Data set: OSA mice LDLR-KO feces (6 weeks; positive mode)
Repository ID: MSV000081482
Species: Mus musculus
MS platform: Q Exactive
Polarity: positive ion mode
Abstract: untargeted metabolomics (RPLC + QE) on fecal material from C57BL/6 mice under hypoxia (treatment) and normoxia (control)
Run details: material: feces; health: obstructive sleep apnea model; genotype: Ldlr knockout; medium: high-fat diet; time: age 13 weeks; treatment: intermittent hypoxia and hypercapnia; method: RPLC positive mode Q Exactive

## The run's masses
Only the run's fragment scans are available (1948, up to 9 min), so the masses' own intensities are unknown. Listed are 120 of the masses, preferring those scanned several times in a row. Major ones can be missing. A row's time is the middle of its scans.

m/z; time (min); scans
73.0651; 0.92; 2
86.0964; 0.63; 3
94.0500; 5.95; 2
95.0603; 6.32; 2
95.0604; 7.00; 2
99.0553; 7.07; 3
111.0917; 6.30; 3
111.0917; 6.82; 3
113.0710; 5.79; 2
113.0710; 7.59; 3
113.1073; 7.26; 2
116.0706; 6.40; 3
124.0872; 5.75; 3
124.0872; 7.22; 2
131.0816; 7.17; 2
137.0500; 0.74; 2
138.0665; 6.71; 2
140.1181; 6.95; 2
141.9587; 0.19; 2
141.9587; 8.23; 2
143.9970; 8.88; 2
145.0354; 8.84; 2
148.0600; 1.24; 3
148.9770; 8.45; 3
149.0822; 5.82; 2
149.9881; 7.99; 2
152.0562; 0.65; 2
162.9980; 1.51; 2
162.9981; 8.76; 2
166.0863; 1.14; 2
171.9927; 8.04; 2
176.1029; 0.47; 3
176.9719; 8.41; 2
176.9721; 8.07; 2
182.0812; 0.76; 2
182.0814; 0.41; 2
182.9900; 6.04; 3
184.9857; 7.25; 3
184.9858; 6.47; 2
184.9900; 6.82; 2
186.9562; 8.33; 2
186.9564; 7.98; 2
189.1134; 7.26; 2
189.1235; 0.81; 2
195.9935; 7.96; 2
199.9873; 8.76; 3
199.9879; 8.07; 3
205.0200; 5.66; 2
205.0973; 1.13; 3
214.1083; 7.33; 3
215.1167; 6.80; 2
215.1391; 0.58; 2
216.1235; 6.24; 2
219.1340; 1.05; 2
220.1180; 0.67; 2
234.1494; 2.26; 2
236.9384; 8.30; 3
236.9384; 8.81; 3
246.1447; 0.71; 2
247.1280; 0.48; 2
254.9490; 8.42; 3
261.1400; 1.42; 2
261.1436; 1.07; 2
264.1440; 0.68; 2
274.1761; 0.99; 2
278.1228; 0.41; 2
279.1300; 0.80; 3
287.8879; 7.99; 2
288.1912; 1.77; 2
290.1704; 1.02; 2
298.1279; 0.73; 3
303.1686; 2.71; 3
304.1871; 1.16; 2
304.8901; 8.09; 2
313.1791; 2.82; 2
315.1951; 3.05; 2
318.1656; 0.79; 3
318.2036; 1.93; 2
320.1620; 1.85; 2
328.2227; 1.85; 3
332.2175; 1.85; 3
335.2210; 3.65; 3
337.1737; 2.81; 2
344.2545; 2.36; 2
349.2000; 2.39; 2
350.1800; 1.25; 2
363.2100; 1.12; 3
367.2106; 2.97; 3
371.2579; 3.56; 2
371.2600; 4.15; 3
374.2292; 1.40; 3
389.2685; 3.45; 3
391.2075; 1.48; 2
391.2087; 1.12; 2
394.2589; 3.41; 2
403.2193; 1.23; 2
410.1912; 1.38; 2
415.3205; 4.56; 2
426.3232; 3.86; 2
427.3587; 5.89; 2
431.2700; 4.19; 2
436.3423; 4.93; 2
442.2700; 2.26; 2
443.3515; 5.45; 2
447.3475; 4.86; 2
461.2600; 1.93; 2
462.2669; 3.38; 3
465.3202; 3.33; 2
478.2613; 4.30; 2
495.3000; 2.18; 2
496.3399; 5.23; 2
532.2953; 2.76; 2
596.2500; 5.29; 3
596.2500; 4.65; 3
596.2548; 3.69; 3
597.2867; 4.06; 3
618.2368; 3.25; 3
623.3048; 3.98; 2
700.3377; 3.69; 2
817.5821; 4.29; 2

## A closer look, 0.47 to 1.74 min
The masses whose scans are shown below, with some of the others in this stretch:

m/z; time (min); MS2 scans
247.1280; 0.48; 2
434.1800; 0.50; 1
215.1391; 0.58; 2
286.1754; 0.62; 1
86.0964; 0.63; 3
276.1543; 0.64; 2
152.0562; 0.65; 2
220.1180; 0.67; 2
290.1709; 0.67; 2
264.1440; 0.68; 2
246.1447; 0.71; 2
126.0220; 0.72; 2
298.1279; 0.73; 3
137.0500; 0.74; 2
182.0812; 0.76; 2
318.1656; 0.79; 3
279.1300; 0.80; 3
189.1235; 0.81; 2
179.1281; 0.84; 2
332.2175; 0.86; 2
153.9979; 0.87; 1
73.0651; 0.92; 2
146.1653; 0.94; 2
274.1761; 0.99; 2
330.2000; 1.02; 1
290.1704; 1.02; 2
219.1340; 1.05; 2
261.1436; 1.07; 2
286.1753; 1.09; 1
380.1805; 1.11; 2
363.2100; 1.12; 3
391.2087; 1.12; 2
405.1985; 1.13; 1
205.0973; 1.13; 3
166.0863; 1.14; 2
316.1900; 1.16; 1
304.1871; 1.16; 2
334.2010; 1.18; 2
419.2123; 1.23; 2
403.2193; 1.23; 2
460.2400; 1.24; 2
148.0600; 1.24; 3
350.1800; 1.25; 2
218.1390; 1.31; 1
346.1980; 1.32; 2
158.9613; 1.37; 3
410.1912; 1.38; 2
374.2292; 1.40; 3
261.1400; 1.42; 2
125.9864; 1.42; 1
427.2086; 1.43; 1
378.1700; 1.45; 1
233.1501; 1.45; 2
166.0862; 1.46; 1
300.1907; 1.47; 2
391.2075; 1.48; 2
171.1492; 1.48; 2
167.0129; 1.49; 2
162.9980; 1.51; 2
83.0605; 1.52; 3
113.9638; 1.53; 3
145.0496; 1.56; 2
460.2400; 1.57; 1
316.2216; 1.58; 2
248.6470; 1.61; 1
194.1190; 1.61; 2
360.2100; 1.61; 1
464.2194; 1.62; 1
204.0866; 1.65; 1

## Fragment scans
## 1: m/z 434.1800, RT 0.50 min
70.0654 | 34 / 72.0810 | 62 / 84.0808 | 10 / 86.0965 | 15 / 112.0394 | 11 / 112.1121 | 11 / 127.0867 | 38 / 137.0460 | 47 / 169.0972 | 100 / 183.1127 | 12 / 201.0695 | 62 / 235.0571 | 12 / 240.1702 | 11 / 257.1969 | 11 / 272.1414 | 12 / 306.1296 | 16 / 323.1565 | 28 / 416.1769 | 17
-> Fragments with one fitting formula: 112.1121 C7H14N+, 112.0394 C5H6NO2+, 86.0965 C5H12N+, 84.0808 C5H10N+, 72.0810 C4H10N+, 70.0654 C4H8N+. Possible markers: 86.0965 (leucine or isoleucine immonium), 70.0654 (proline immonium).

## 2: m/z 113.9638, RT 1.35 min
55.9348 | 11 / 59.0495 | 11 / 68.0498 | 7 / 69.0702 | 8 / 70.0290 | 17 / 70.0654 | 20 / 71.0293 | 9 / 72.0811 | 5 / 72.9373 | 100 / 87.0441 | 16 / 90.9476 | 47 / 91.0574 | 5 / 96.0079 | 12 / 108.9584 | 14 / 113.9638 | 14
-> Reads as iron adduct ion (FeC2H4NO+).

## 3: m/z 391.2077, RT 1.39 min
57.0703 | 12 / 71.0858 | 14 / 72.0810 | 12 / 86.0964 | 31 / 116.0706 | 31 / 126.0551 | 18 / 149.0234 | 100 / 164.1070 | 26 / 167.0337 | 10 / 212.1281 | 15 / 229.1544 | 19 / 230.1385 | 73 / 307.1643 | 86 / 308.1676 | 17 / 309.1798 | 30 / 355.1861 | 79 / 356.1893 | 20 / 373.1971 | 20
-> Likely formula C17H30N2O8 ([M+H]+, ion C17H31N2O8+). This scan alone may not settle the call.
Assigned peaks: m/z 57.0703 C4H9+; m/z 71.0858 C5H11+; m/z 72.0810 C4H10N+; m/z 86.0964 C5H12N+; m/z 116.0706 C5H10NO2+; m/z 126.0551 C6H8NO2+; m/z 149.0234 C8H5O3+; m/z 164.1070 C10H14NO+; m/z 167.0337 C8H7O4+; m/z 212.1281 C11H18NO3+; m/z 229.1544 C11H21N2O3+; m/z 230.1385 C11H20NO4+; m/z 307.1643 C16H23N2O4+; m/z 309.1798 C16H25N2O4+; m/z 355.1861 C17H27N2O6+; m/z 373.1971 C17H29N2O7+

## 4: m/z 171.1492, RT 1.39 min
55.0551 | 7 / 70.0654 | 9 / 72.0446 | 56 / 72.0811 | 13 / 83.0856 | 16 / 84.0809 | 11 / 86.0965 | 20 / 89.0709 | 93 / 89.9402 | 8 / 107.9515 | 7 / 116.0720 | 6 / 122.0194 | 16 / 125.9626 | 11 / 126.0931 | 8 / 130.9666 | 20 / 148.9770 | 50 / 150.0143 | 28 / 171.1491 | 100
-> Tentatively 3-Cyclohexyl-1,1-dimethylurea, CN(C)C(=O)NC1CCCCC1 (C9H18N2O, [M+H]+).
Assigned peaks: m/z 55.0551 C4H7+; m/z 70.0654 C4H8N+; m/z 72.0446 C3H6NO+; m/z 72.0811 C4H10N+; m/z 83.0856 C6H11+; m/z 84.0809 C5H10N+; m/z 86.0965 C5H12N+; m/z 89.0709 C3H9N2O+; m/z 171.1491 precursor
Candidates for C9H18N2O [M+H]+, with the chance of each: 3-Cyclohexyl-1,1-dimethylurea, CN(C)C(=O)NC1CCCCC1: 60%; something else: 40%

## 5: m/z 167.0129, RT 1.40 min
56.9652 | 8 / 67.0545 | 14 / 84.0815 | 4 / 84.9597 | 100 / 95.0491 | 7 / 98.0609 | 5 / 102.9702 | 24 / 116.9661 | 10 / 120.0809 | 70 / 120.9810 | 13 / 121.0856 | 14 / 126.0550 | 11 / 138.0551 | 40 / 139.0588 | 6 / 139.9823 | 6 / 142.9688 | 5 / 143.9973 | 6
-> Likely inorganic or metal-containing ion.

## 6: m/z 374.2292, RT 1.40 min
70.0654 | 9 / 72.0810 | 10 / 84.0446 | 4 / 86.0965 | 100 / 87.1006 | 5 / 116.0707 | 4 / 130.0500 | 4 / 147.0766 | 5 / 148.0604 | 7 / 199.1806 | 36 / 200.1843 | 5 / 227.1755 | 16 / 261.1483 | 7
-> Tentatively Ile-Ile-Glu, CCC(C)C(N)C(=O)NC(C(=O)NC(CCC(=O)O)C(=O)O)C(C)CC or a related isomer (C17H31N3O6, [M+H]+).
Assigned peaks: m/z 70.0654 C4H8N+; m/z 72.0810 C4H10N+; m/z 84.0446 C4H6NO+; m/z 86.0965 C5H12N+; m/z 116.0707 C5H10NO2+; m/z 130.0500 C5H8NO3+; m/z 147.0766 C5H11N2O3+; m/z 148.0604 C5H10NO4+; m/z 199.1806 C11H23N2O+; m/z 227.1755 C12H23N2O2+; m/z 261.1483 C16H21O3+
Candidates for C17H31N3O6 [M+H]+, with the chance of each: Ile-Ile-Glu, CCC(C)C(N)C(=O)NC(C(=O)NC(CCC(=O)O)C(=O)O)C(C)CC: 16%; Leu-Leu-Glu, CC(C)CC(N)C(=O)NC(CC(C)C)C(=O)NC(CCC(=O)O)C(=O)O: 10%; Ile-Leu-Glu, CCC(C)C(N)C(=O)NC(CC(C)C)C(=O)NC(CCC(=O)O)C(=O)O: 7%; Leu-Ile-Glu, CCC(C)C(NC(=O)C(N)CC(C)C)C(=O)NC(CCC(=O)O)C(=O)O: 5%; something else: 62%

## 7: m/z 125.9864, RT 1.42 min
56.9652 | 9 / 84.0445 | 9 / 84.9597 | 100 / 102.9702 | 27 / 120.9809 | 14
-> Reads as calcium adduct ion (CaC3H4NO2+).

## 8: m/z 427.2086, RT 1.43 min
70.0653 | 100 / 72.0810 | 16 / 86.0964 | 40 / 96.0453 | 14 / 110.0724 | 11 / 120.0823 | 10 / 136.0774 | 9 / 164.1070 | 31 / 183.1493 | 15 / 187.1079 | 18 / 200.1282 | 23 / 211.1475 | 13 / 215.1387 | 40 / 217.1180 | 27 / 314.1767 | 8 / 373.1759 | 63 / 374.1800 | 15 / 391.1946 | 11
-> Precursor loses 3 H2O to 373.1759. Fragments with one fitting formula: 96.0453 C5H6NO+, 86.0964 C5H12N+, 72.0810 C4H10N+, 70.0653 C4H8N+. Possible markers: 86.0964 (leucine or isoleucine immonium), 70.0653 (proline immonium).

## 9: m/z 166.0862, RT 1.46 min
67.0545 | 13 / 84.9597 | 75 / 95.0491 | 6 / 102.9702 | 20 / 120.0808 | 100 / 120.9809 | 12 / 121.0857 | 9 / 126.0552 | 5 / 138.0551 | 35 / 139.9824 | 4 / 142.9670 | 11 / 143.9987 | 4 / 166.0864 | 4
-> [M+H]+ of C9H11NO2, probably Phenylalanine, NC(Cc1ccccc1)C(=O)O.
Assigned peaks: m/z 67.0545 C5H7+; m/z 95.0491 C6H7O+; m/z 120.0808 C8H10N+ phenylalanine immonium; m/z 126.0552 C6H8NO2+; m/z 138.0551 C7H8NO2+; m/z 166.0864 precursor
Candidates for C9H11NO2 [M+H]+, with the chance of each: Phenylalanine, NC(Cc1ccccc1)C(=O)O: 71%; 2-amino-2-cyclohepta-2,4,6-trien-1-ylacetic acid, NC(C(=O)O)C1C=CC=CC=C1: 4%; something else: 25%

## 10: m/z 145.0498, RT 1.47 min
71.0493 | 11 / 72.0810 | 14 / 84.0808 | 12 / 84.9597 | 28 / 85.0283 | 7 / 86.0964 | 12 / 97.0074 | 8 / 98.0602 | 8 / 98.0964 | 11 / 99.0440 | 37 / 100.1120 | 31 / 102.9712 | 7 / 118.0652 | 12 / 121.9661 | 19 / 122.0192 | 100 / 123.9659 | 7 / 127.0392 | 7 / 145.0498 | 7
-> Precursor loses CH2O2 to 99.0440, C2H2O3 to 71.0493. Fragments with one fitting formula: 85.0283 C4H5O2+.

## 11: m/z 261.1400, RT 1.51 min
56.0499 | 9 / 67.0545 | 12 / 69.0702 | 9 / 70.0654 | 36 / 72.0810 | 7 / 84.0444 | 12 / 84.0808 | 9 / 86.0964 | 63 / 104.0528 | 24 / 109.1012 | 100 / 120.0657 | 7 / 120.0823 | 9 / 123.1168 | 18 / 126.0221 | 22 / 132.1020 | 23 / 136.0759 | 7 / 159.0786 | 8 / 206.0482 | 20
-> Fragments with one fitting formula: 123.1168 C9H15+, 109.1012 C8H13+, 86.0964 C5H12N+, 84.0808 C5H10N+, 84.0444 C4H6NO+, 72.0810 C4H10N+, 70.0654 C4H8N+, 69.0702 C5H9+, 67.0545 C5H7+, 56.0499 C3H6N+. Possible markers: 86.0964 (leucine or isoleucine immonium), 70.0654 (proline immonium).

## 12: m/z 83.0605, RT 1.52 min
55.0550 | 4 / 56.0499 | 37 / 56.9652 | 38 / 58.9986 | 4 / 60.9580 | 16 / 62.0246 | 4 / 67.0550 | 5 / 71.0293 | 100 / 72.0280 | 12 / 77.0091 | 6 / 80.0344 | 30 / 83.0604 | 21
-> Ion formula probably C4H7N2+. The call may need more than this one scan. Much of the strong signal is not assigned to this ion.

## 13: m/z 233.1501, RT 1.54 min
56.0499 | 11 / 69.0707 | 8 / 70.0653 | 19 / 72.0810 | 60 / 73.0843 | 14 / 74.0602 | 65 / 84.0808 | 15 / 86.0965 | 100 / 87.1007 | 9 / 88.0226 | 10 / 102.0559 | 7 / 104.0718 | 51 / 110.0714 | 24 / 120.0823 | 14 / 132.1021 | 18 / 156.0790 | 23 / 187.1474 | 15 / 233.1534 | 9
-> Likely formula C10H20N2O4 ([M+H]+, ion C10H21N2O4+). Likely class: Carboxylic acids and derivatives.
Assigned peaks: m/z 56.0499 C3H6N+; m/z 69.0707 C5H9+; m/z 70.0653 C4H8N+; m/z 72.0810 C4H10N+; m/z 74.0602 C3H8NO+; m/z 84.0808 C5H10N+; m/z 86.0965 C5H12N+; m/z 102.0559 C4H8NO2+; m/z 104.0718 C4H10NO2+; m/z 132.1021 C6H14NO2+
Candidates for C10H20N2O4 [M+H]+, with the chance of each: Threonylleucine, CC(C)CC(NC(=O)C(N)C(C)O)C(=O)O: 12%; Thr-Ile, CCC(C)C(NC(=O)C(N)C(C)O)C(=O)O: 8%; something else: 80%

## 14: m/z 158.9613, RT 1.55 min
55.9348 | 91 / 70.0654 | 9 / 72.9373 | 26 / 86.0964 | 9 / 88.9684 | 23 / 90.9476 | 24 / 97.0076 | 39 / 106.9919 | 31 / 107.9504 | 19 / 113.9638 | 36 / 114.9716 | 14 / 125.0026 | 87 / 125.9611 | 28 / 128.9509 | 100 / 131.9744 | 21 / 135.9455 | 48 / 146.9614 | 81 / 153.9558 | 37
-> Likely salt cluster ion.

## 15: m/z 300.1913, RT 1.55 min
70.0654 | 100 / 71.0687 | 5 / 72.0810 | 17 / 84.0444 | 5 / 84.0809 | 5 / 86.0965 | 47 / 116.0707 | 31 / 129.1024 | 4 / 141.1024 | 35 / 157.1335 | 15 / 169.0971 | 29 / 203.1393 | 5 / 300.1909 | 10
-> Tentatively Ala-Pro-Ile, CCC(C)C(NC(=O)C1CCCN1C(=O)C(C)N)C(=O)O or a related isomer (C14H25N3O4, [M+H]+). Likely class: Carboxylic acids and derivatives.
Assigned peaks: m/z 70.0654 C4H8N+; m/z 72.0810 C4H10N+; m/z 84.0444 C4H6NO+; m/z 84.0809 C5H10N+; m/z 86.0965 C5H12N+; m/z 116.0707 C5H10NO2+; m/z 129.1024 C6H13N2O+; m/z 141.1024 C7H13N2O+; m/z 157.1335 C8H17N2O+; m/z 169.0971 C8H13N2O2+; m/z 203.1393 C9H19N2O3+; m/z 300.1909 precursor
Candidates for C14H25N3O4 [M+H]+, with the chance of each: Ala-Pro-Ile, CCC(C)C(NC(=O)C1CCCN1C(=O)C(C)N)C(=O)O: 10%; Ala-Pro-Leu, CC(C)CC(NC(=O)C1CCCN1C(=O)C(C)N)C(=O)O: 5%; something else: 85%

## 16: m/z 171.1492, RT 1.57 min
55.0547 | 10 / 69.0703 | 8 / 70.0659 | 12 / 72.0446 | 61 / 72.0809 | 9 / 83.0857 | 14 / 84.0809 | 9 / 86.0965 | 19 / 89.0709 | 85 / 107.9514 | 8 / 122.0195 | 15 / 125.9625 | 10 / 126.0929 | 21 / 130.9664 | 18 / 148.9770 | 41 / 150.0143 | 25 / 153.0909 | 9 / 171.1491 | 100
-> Tentatively 3-Cyclohexyl-1,1-dimethylurea, CN(C)C(=O)NC1CCCCC1 (C9H18N2O, [M+H]+).
Assigned peaks: m/z 55.0547 C4H7+; m/z 69.0703 C5H9+; m/z 70.0659 C4H8N+; m/z 72.0446 C3H6NO+; m/z 72.0809 C4H10N+; m/z 83.0857 C6H11+; m/z 84.0809 C5H10N+; m/z 86.0965 C5H12N+; m/z 89.0709 C3H9N2O+; m/z 171.1491 precursor
Candidates for C9H18N2O [M+H]+, with the chance of each: 3-Cyclohexyl-1,1-dimethylurea, CN(C)C(=O)NC1CCCCC1: 60%; something else: 40%

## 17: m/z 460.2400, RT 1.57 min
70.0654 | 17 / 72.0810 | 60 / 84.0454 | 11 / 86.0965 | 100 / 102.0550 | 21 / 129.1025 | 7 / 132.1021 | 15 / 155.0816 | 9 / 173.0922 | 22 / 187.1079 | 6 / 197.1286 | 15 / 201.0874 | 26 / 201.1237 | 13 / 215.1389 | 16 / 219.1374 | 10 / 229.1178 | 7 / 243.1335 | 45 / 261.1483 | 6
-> Likely formula C19H33N5O8 ([M+H]+, ion C19H34N5O8+).
Assigned peaks: m/z 70.0654 C4H8N+; m/z 72.0810 C4H10N+; m/z 84.0454 C4H6NO+; m/z 86.0965 C5H12N+; m/z 102.0550 C4H8NO2+; m/z 129.1025 C6H13N2O+; m/z 132.1021 C6H14NO2+; m/z 155.0816 C7H11N2O2+; m/z 173.0922 C7H13N2O3+; m/z 187.1079 C8H15N2O3+; m/z 197.1286 C10H17N2O2+; m/z 201.0874 C8H13N2O4+; m/z 201.1237 C9H17N2O3+; m/z 215.1389 C10H19N2O3+; m/z 219.1374 C14H19O2+; m/z 229.1178 C10H17N2O4+; m/z 243.1335 C11H19N2O4+; m/z 261.1483 C16H21O3+

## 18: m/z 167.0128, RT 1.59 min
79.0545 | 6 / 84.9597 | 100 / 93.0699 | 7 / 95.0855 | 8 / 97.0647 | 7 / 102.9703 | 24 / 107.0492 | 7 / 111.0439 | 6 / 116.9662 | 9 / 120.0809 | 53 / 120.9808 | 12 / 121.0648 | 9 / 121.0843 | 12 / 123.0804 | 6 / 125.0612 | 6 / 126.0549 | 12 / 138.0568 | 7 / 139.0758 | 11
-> Likely inorganic or metal-containing ion. This scan alone may not settle the call.

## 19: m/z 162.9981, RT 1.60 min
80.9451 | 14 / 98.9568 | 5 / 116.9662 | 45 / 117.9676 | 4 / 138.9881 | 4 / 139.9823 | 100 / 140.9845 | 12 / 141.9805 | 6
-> Likely inorganic or metal-containing ion.

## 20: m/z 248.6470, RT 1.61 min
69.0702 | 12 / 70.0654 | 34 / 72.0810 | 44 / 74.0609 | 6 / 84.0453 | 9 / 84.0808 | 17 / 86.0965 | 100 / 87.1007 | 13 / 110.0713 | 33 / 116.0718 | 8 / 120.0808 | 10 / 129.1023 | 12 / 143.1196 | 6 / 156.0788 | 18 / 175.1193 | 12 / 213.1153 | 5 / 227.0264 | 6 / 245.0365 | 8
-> No annotation.

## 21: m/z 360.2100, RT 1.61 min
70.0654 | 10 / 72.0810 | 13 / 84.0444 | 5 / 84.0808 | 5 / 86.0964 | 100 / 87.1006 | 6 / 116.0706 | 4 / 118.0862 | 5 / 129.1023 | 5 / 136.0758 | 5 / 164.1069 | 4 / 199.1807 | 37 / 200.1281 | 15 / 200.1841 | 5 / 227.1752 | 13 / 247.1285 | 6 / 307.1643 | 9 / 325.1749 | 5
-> Tentatively Leu-Leu-Asp, CC(C)CC(N)C(=O)NC(CC(C)C)C(=O)NC(CC(=O)O)C(=O)O or a related isomer (C16H29N3O6, [M+H]+).
Assigned peaks: m/z 70.0654 C4H8N+; m/z 72.0810 C4H10N+; m/z 84.0444 C4H6NO+; m/z 84.0808 C5H10N+; m/z 86.0964 C5H12N+; m/z 116.0706 C5H10NO2+; m/z 118.0862 C5H12NO2+; m/z 129.1023 C6H13N2O+; m/z 136.0758 C8H10NO+; m/z 164.1069 C10H14NO+; m/z 199.1807 C11H23N2O+; m/z 200.1281 C10H18NO3+; m/z 227.1752 C12H23N2O2+; m/z 247.1285 C10H19N2O5+; m/z 307.1643 C16H23N2O4+; m/z 325.1749 C16H25N2O5+
Candidates for C16H29N3O6 [M+H]+, with the chance of each: Leu-Leu-Asp, CC(C)CC(N)C(=O)NC(CC(C)C)C(=O)NC(CC(=O)O)C(=O)O: 30%; Leu-Ile-Asp, CCC(C)C(NC(=O)C(N)CC(C)C)C(=O)NC(CC(=O)O)C(=O)O: 7%; Ile-Leu-Asp, CCC(C)C(N)C(=O)NC(CC(C)C)C(=O)NC(CC(=O)O)C(=O)O: 5%; Ile-Ile-Asp, CCC(C)C(N)C(=O)NC(C(=O)NC(CC(=O)O)C(=O)O)C(C)CC: 5%; something else: 53%

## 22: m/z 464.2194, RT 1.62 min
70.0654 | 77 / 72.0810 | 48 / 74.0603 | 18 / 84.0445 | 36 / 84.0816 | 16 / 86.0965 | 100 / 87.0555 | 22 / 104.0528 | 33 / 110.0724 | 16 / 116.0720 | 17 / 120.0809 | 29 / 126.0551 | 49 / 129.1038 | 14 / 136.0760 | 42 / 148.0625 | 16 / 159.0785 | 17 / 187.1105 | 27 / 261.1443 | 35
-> Fragments with one fitting formula: 120.0809 C8H10N+, 87.0555 C3H7N2O+, 86.0965 C5H12N+, 84.0816 C5H10N+, 84.0445 C4H6NO+, 74.0603 C3H8NO+, 72.0810 C4H10N+, 70.0654 C4H8N+. Possible markers: 120.0809 (phenylalanine immonium), 86.0965 (leucine or isoleucine immonium), 84.0816 (lysine or pipecolate immonium).

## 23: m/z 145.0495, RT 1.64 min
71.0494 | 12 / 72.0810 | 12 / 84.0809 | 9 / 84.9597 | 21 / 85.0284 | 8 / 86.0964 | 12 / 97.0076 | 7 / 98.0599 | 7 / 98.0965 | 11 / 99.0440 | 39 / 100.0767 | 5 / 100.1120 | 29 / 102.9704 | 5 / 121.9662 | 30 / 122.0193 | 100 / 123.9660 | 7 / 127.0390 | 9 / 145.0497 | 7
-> Precursor loses CH2O2 to 99.0440, C2H2O3 to 71.0494. Fragments with one fitting formula: 85.0284 C4H5O2+.

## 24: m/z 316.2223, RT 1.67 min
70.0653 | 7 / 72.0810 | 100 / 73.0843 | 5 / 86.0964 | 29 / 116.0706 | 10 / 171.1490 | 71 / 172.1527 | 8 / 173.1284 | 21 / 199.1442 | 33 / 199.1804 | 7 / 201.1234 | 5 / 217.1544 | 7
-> [M+H]+ of C15H29N3O4; probably CC(C)C(N)C(=O)NC(C(=O)NC(C(=O)O)C(C)C)C(C)C or a near isomer. Likely class: Polypeptides.
Assigned peaks: m/z 70.0653 C4H8N+; m/z 72.0810 C4H10N+; m/z 86.0964 C5H12N+; m/z 116.0706 C5H10NO2+; m/z 171.1490 C9H19N2O+; m/z 173.1284 C8H17N2O2+; m/z 199.1442 C10H19N2O2+; m/z 199.1804 C11H23N2O+; m/z 201.1234 C9H17N2O3+; m/z 217.1544 C10H21N2O3+

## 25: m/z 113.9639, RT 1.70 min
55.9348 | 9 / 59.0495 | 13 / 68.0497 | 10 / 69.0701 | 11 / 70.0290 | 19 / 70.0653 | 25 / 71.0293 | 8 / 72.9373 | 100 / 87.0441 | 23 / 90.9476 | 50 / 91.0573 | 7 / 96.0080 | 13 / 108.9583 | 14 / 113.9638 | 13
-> Reads as iron adduct ion (FeC2H4NO+).

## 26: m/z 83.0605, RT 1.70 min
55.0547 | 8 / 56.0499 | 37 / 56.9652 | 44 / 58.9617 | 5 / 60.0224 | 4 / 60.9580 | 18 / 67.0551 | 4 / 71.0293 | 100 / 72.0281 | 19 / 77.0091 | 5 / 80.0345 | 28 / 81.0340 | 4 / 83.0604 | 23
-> Ion formula probably C4H7N2+. The call may need more than this one scan. Much of the strong signal is not assigned to this ion.

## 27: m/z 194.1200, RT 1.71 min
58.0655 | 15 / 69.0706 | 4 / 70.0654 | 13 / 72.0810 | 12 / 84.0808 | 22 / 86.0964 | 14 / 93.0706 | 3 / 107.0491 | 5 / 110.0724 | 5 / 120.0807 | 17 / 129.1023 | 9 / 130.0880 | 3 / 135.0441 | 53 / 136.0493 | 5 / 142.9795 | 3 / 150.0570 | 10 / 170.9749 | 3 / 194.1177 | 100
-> Fragments with one fitting formula: 93.0706 C7H9+, 86.0964 C5H12N+, 72.0810 C4H10N+, 69.0706 C5H9+, 58.0655 C3H8N+. Possible markers: 86.0964 (leucine or isoleucine immonium).

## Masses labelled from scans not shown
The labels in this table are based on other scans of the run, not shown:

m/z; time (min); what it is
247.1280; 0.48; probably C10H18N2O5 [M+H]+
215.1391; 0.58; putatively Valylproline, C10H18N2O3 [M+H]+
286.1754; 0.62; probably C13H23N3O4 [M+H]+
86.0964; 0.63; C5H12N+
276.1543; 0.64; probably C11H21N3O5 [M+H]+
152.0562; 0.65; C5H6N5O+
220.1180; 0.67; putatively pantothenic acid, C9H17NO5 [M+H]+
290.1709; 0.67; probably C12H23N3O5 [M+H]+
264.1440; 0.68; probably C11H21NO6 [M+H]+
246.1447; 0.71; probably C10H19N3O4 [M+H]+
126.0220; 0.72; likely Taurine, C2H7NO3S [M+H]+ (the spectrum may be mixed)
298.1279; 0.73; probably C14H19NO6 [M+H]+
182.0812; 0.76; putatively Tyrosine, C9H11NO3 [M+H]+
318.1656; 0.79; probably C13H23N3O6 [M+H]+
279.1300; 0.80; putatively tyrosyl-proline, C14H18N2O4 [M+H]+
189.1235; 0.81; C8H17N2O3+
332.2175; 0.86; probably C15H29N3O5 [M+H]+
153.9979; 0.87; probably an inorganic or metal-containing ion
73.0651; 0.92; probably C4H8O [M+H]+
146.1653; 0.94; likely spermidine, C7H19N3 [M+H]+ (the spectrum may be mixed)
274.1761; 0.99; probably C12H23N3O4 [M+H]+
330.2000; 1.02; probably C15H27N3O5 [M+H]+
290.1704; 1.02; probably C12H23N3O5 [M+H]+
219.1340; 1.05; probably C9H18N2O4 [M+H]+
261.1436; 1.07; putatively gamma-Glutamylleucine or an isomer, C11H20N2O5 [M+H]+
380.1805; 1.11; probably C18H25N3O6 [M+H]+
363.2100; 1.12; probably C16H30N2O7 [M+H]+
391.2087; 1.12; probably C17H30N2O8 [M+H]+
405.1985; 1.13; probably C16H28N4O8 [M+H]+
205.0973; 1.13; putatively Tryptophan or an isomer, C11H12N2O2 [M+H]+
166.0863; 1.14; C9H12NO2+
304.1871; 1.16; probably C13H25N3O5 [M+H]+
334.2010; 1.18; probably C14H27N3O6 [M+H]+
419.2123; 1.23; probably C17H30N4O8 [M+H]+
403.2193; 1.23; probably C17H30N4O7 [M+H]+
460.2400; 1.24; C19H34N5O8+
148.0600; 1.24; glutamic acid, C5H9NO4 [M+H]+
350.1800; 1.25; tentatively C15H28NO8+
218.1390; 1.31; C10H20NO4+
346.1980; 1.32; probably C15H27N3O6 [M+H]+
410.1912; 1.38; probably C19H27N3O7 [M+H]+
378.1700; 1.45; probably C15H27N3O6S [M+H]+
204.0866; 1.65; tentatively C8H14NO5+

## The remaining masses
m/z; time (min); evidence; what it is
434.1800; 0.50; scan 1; not assigned
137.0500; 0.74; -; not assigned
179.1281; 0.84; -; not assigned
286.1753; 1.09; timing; probably [M+H-H2O]+ of the molecule that gives 304.1871 (C13H25N3O5)
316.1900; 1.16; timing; probably [M+H-H2O]+ of the molecule that gives 334.2010 (C14H27N3O6)
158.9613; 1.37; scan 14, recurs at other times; probably a salt cluster ion (perhaps background, or a peak's tail)
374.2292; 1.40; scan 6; tentatively Ile-Ile-Glu or an isomer, C17H31N3O6 [M+H]+
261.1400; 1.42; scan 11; not assigned
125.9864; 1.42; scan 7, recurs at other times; probably a calcium adduct ion (perhaps background, or a peak's tail)
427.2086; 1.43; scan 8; not assigned
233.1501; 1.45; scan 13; probably C10H20N2O4 [M+H]+
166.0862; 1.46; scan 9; likely Phenylalanine, C9H11NO2 [M+H]+
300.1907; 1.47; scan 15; tentatively Ala-Pro-Ile or an isomer, C14H25N3O4 [M+H]+
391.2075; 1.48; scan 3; probably C17H30N2O8 [M+H]+
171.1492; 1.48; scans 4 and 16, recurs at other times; tentatively 3-Cyclohexyl-1,1-dimethylurea, C9H18N2O [M+H]+ (perhaps background, or a peak's tail)
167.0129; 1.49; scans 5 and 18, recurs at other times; probably an inorganic or metal-containing ion (perhaps background, or a peak's tail)
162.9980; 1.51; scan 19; probably an inorganic or metal-containing ion
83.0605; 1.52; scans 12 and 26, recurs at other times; tentatively C4H7N2+ (the spectrum may be mixed) (perhaps background, or a peak's tail)
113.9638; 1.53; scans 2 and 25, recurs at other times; probably an iron adduct ion (perhaps background, or a peak's tail)
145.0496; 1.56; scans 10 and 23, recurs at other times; not assigned (perhaps background, or a peak's tail)
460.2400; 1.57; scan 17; probably C19H33N5O8 [M+H]+
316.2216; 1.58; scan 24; likely CC(C)C(N)C(=O)NC(C(=O)NC(C(=O)O)C(C)C)C(C)C or an isomer, C15H29N3O4 [M+H]+
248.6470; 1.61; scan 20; not assigned
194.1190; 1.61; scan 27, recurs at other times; not assigned (perhaps background, or a peak's tail)
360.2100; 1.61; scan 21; tentatively Leu-Leu-Asp or an isomer, C16H29N3O6 [M+H]+
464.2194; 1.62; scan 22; not assigned

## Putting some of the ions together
- At 1.16 min, 2 masses probably come from one molecule, C13H25N3O5: 304.1871 [M+H]+ and 286.1753 [M+H-H2O]+.
- At 1.18 min, 2 masses probably come from one molecule, C14H27N3O6: 334.2010 [M+H]+ and 316.1900 [M+H-H2O]+.